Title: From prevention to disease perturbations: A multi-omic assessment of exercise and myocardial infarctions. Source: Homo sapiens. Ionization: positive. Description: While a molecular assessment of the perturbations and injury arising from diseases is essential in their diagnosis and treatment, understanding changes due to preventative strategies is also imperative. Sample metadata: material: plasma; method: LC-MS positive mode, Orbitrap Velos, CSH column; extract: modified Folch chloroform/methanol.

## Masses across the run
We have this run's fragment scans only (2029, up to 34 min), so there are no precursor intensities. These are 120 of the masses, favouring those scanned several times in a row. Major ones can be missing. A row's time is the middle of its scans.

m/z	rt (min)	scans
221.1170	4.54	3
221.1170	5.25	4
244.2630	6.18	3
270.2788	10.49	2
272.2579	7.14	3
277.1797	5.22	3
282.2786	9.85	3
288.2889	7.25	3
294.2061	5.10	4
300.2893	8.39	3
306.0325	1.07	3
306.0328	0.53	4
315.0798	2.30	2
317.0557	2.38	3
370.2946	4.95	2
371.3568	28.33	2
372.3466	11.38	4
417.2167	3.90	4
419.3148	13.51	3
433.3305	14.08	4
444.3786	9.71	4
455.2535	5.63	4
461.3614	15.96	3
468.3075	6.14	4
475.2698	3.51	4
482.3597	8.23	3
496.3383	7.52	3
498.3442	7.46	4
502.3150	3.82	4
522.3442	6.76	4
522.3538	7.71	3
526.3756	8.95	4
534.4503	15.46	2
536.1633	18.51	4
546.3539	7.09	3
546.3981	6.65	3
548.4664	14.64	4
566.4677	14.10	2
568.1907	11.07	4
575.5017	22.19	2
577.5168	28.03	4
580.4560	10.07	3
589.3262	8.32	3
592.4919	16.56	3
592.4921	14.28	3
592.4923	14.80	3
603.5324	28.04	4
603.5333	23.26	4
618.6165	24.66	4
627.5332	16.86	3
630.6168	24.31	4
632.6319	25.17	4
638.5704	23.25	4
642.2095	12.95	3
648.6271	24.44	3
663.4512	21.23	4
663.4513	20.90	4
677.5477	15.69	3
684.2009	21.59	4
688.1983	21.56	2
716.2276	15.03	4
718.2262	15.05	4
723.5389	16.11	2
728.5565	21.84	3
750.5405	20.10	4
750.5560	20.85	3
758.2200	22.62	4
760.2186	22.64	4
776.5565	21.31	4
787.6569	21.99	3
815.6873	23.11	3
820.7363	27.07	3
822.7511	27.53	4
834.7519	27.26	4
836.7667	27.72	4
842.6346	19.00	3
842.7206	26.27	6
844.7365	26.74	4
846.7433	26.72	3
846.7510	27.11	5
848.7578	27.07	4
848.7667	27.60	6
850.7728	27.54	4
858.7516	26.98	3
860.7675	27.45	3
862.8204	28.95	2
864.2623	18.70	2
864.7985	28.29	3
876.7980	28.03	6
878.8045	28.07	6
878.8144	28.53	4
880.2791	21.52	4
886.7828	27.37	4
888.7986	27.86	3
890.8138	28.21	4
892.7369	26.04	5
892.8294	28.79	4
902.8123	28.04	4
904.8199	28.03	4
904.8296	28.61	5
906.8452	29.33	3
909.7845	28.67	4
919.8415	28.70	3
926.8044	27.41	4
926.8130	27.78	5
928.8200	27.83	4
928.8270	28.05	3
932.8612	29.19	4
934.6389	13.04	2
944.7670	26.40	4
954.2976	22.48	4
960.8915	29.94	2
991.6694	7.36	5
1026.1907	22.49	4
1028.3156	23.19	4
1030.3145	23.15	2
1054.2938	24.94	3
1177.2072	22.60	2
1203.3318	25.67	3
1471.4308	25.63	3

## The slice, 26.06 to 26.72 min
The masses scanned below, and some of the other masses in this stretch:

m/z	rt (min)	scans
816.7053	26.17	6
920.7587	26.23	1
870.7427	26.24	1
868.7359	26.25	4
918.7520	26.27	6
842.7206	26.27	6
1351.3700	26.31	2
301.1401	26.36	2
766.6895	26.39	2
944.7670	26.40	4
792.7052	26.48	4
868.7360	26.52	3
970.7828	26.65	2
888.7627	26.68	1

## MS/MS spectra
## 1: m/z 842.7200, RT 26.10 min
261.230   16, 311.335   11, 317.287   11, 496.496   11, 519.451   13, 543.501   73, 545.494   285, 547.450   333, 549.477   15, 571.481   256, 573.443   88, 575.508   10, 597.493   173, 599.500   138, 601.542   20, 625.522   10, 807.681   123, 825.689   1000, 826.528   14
Composition C53H96NO6+; not identified further.

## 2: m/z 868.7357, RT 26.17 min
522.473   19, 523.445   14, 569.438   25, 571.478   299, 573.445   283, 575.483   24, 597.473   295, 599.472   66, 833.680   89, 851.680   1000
Composition C55H98NO6+; not identified further. A better scan would help confirm this. Some main peaks are unassigned, so the spectrum may be mixed.

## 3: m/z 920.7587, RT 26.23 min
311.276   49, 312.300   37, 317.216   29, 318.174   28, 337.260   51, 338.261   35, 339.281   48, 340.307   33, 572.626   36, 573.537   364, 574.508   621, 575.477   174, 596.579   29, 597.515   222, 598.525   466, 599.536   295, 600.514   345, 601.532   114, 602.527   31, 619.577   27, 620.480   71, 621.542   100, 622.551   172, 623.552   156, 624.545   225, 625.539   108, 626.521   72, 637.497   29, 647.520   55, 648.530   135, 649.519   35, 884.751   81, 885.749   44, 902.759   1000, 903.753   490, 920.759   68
Tentative composition C59H100NO6+. The selected precursor is its M+2 isotope peak.

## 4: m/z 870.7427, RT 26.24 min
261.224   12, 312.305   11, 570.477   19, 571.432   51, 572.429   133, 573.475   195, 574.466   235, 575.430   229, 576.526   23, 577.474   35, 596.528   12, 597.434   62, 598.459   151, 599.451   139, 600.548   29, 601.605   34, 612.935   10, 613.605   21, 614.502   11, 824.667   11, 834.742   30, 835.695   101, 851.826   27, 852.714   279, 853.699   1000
Composition C55H98NO6+; not identified further. The selected precursor is its M+2 isotope peak.

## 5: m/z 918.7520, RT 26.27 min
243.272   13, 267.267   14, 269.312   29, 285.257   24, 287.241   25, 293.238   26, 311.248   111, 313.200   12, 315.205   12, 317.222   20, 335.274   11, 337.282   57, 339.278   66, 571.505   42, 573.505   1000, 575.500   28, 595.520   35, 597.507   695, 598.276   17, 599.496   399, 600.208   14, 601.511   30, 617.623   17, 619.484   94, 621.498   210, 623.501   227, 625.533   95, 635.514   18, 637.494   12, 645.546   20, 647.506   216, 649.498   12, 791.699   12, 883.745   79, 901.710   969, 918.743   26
Composition C59H100NO6+; not identified further.

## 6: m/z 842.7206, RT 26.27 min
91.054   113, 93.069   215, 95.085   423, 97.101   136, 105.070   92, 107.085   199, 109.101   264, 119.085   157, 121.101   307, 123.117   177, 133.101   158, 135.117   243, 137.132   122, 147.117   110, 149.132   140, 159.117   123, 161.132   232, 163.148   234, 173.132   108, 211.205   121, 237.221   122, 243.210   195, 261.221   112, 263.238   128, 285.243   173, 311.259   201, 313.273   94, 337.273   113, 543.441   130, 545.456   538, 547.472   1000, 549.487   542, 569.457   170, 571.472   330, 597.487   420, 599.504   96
Level 3: TG 50:5 | C53H92O6 | [M+NH4]+.
Peaks:
  599.504: C39H67O4+
  597.487: C39H65O4+
  571.472: C37H63O4+
  569.457: C37H61O4+
  549.487: C35H65O4+
  547.472: C35H63O4+
  545.456: C35H61O4+
  543.441: C35H59O4+
  337.273: C21H37O3+
  313.273: C19H37O3+
  311.259: C19H35O3+
  285.243: C17H33O3+
  263.238: C18H31O+
  261.221: C18H29O+
  243.210: C18H27+
  237.221: C16H29O+
  211.205: C14H27O+
  173.132: C13H17+
  163.148: C12H19+
  161.132: C12H17+
  159.117: C12H15+
  149.132: C11H17+
  147.117: C11H15+
  137.132: C10H17+
  135.117: C10H15+
  133.101: C10H13+
  123.117: C9H15+
  121.101: C9H13+
  119.085: C9H11+
  109.101: C8H13+
  107.085: C8H11+
  105.070: C8H9+
  97.101: C7H13+
  95.085: C7H11+
  93.069: C7H9+
  91.054: C7H7+

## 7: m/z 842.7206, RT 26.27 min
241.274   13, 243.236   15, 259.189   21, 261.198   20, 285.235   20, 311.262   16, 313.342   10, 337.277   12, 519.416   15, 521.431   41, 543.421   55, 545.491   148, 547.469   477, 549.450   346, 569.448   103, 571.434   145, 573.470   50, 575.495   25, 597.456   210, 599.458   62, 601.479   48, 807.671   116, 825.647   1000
Composition C53H96NO6+; not identified further. A better scan would help confirm this.

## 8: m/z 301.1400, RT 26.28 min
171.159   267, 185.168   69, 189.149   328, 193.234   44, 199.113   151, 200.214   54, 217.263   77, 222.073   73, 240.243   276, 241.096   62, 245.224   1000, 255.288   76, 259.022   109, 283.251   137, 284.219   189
Tentative composition C16H22NaO4+. A better scan would help confirm this.

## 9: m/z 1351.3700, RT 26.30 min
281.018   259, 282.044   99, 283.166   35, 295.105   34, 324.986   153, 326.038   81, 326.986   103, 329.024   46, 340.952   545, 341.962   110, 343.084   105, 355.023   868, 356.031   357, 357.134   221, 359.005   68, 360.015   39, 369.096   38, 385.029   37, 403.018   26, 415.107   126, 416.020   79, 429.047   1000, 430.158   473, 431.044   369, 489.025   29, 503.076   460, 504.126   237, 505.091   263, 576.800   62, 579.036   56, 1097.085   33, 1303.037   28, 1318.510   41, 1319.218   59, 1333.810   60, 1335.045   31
Reads as siloxane background ion. A better scan would help confirm this. (p = 0.93)

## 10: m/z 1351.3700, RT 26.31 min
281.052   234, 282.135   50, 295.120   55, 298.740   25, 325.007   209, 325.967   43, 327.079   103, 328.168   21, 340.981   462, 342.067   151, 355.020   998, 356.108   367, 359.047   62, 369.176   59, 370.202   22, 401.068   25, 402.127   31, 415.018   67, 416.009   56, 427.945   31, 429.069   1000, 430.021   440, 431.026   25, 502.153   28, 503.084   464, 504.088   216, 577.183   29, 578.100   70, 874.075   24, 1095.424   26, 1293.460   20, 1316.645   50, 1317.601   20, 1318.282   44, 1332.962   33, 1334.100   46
Reads as siloxane background ion. A better scan would help confirm this. (p = 0.93)

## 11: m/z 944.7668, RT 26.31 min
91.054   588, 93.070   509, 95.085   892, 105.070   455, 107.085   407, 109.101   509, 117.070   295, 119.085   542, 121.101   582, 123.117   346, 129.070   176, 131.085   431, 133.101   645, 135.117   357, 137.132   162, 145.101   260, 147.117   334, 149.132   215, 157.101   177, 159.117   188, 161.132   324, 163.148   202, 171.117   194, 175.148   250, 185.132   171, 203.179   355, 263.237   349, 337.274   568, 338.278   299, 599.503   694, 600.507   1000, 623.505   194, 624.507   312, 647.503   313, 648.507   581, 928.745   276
Lipid: TG 58:10 (C61H98O6, [M+NH4]+). Sum composition; the individual chains are not resolved.
Peaks:
  647.503: C43H67O4+
  599.503: C39H67O4+
  337.274: C21H37O3+
  263.237: C18H31O+
  203.179: C15H23+
  185.132: C14H17+
  175.148: C13H19+
  171.117: C13H15+
  163.148: C12H19+
  161.132: C12H17+
  159.117: C12H15+
  157.101: C12H13+
  149.132: C11H17+
  147.117: C11H15+
  145.101: C11H13+
  137.132: C10H17+
  135.117: C10H15+
  133.101: C10H13+
  131.085: C10H11+
  129.070: C10H9+
  123.117: C9H15+
  121.101: C9H13+
  119.085: C9H11+
  117.070: C9H9+
  109.101: C8H13+
  107.085: C8H11+
  105.070: C8H9+
  95.085: C7H11+
  93.070: C7H9+
  91.054: C7H7+

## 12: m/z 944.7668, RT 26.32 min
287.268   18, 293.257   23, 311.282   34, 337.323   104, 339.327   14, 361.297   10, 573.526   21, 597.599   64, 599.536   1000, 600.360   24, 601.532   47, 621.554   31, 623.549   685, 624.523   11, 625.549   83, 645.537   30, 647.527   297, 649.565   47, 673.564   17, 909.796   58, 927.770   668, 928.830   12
Tentative composition C61H102NO6+.

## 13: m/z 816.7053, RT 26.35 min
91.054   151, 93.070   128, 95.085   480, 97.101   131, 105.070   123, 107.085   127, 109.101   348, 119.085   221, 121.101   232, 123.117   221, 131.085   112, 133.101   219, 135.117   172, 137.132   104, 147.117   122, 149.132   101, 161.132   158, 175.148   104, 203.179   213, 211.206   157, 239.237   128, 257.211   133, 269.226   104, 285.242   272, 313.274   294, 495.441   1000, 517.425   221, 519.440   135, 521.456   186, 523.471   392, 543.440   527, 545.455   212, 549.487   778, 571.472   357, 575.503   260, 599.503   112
triacylglycerol; TG 48:4; C51H90O6; [M+NH4]+.
Peaks:
  599.503: C39H67O4+
  575.503: C37H67O4+
  571.472: C37H63O4+
  549.487: C35H65O4+
  545.455: C35H61O4+
  543.440: C35H59O4+
  523.471: C33H63O4+
  521.456: C33H61O4+
  519.440: C33H59O4+
  517.425: C33H57O4+
  495.441: C31H59O4+
  313.274: C19H37O3+
  285.242: C17H33O3+
  269.226: C20H29+
  257.211: C15H29O3+
  239.237: C16H31O+
  211.206: C14H27O+
  203.179: C15H23+
  175.148: C13H19+
  161.132: C12H17+
  149.132: C11H17+
  147.117: C11H15+
  137.132: C10H17+
  135.117: C10H15+
  133.101: C10H13+
  131.085: C10H11+
  123.117: C9H15+
  121.101: C9H13+
  119.085: C9H11+
  109.101: C8H13+
  107.085: C8H11+
  105.070: C8H9+
  97.101: C7H13+
  95.085: C7H11+
  93.070: C7H9+
  91.054: C7H7+

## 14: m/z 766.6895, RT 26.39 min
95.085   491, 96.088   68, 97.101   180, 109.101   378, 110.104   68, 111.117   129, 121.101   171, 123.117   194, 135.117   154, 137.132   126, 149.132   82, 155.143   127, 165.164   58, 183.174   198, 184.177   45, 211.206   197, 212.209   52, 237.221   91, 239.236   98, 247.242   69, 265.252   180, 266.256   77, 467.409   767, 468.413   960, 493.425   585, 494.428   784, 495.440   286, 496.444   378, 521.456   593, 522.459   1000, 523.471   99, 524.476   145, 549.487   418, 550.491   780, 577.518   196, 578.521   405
Level 3: TG 44:1 | C47H88O6 | [M+NH4]+. Sum composition; the individual chains are not resolved.
Peaks:
  577.518: C37H69O4+
  549.487: C35H65O4+
  523.471: C33H63O4+
  521.456: C33H61O4+
  495.440: C31H59O4+
  493.425: C31H57O4+
  467.409: C29H55O4+
  265.252: C18H33O+
  247.242: C18H31+
  239.236: C16H31O+
  237.221: C16H29O+
  211.206: C14H27O+
  183.174: C12H23O+
  165.164: C12H21+
  155.143: C10H19O+
  149.132: C11H17+
  137.132: C10H17+
  135.117: C10H15+
  123.117: C9H15+
  121.101: C9H13+
  111.117: C8H15+
  109.101: C8H13+
  97.101: C7H13+
  95.085: C7H11+

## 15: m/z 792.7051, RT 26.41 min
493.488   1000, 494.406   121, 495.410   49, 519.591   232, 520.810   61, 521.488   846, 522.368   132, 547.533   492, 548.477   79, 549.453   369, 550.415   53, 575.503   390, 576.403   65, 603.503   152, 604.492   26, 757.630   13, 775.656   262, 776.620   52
Composition C49H94NO6+; not identified further.

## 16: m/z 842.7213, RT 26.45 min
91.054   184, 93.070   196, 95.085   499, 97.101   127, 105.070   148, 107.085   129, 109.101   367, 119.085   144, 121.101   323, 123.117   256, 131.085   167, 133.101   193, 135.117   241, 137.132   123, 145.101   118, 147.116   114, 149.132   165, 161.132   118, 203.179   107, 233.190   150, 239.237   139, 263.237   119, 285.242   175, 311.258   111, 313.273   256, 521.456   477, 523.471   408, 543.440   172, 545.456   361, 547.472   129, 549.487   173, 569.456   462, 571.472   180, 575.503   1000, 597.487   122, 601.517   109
[M+NH4]+ of TG 50:5, C53H92O6 (rule-based lipid annotation). Only the total of carbons and double bonds is known.
Peaks:
  601.517: C39H69O4+
  597.487: C39H65O4+
  575.503: C37H67O4+
  571.472: C37H63O4+
  569.456: C37H61O4+
  549.487: C35H65O4+
  547.472: C35H63O4+
  545.456: C35H61O4+
  543.440: C35H59O4+
  523.471: C33H63O4+
  521.456: C33H61O4+
  313.273: C19H37O3+
  311.258: C19H35O3+
  285.242: C17H33O3+
  263.237: C18H31O+
  239.237: C16H31O+
  233.190: C16H25O+
  203.179: C15H23+
  161.132: C12H17+
  149.132: C11H17+
  147.116: C11H15+
  145.101: C11H13+
  137.132: C10H17+
  135.117: C10H15+
  133.101: C10H13+
  131.085: C10H11+
  123.117: C9H15+
  121.101: C9H13+
  119.085: C9H11+
  109.101: C8H13+
  107.085: C8H11+
  105.070: C8H9+
  97.101: C7H13+
  95.085: C7H11+
  93.070: C7H9+
  91.054: C7H7+

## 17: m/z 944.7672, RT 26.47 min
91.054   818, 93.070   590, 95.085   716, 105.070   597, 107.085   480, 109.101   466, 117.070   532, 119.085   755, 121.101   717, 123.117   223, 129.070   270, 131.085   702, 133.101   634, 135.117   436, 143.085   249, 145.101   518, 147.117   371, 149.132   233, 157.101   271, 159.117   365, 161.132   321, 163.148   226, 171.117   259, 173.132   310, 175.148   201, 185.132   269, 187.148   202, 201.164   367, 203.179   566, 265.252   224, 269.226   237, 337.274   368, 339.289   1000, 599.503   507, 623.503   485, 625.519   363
Lipid: TG 58:10 (C61H98O6, [M+NH4]+).
Peaks:
  625.519: C41H69O4+
  623.503: C41H67O4+
  599.503: C39H67O4+
  339.289: C21H39O3+
  337.274: C21H37O3+
  269.226: C20H29+
  265.252: C18H33O+
  203.179: C15H23+
  201.164: C15H21+
  187.148: C14H19+
  185.132: C14H17+
  175.148: C13H19+
  173.132: C13H17+
  171.117: C13H15+
  163.148: C12H19+
  161.132: C12H17+
  159.117: C12H15+
  157.101: C12H13+
  149.132: C11H17+
  147.117: C11H15+
  145.101: C11H13+
  143.085: C11H11+
  135.117: C10H15+
  133.101: C10H13+
  131.085: C10H11+
  129.070: C10H9+
  123.117: C9H15+
  121.101: C9H13+
  119.085: C9H11+
  117.070: C9H9+
  109.101: C8H13+
  107.085: C8H11+
  105.070: C8H9+
  95.085: C7H11+
  93.070: C7H9+
  91.054: C7H7+

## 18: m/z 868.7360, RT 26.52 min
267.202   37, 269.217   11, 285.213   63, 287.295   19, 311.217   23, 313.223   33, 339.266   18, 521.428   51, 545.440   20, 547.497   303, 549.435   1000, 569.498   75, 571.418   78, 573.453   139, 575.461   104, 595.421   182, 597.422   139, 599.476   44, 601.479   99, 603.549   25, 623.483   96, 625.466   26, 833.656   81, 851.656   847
Tentative composition C55H98NO6+.

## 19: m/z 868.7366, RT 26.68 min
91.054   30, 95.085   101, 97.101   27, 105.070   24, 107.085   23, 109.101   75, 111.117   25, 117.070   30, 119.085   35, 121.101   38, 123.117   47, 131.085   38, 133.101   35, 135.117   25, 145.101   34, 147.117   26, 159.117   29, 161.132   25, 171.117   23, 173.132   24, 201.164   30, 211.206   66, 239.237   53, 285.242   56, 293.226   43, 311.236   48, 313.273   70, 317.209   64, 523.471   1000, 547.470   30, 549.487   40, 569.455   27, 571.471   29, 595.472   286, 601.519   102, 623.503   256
Lipid: TG 52:6 (C55H94O6, [M+NH4]+).
Peaks:
  623.503: C41H67O4+
  601.519: C39H69O4+
  595.472: C39H63O4+
  523.471: C33H63O4+
  313.273: C19H37O3+
  311.236: C22H31O+
  293.226: C22H29+
  285.242: C17H33O3+
  239.237: C16H31O+
  211.206: C14H27O+
  123.117: C9H15+
  109.101: C8H13+
  95.085: C7H11+

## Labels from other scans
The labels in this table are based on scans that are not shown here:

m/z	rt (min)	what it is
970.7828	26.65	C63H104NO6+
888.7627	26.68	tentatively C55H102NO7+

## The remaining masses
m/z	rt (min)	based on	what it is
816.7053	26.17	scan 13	TG 48:4, C51H90O6 [M+NH4]+
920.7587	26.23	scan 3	perhaps an isotope peak of C59H100NO6+
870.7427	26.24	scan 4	perhaps an isotope peak of C55H98NO6+
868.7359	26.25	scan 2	probably C55H98NO6+ (the spectrum may be mixed)
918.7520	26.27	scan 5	probably C59H100NO6+
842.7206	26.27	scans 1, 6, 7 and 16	TG 50:5, C53H92O6 [M+NH4]+
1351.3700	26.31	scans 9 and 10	probably a siloxane background ion
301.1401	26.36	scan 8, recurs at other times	tentatively C16H22NaO4+ (perhaps background, or a peak's tail)
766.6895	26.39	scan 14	TG 44:1, C47H88O6 [M+NH4]+
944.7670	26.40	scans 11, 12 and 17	TG 58:10, C61H98O6 [M+NH4]+
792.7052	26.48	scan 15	probably C49H94NO6+
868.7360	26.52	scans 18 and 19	TG 52:6, C55H94O6 [M+NH4]+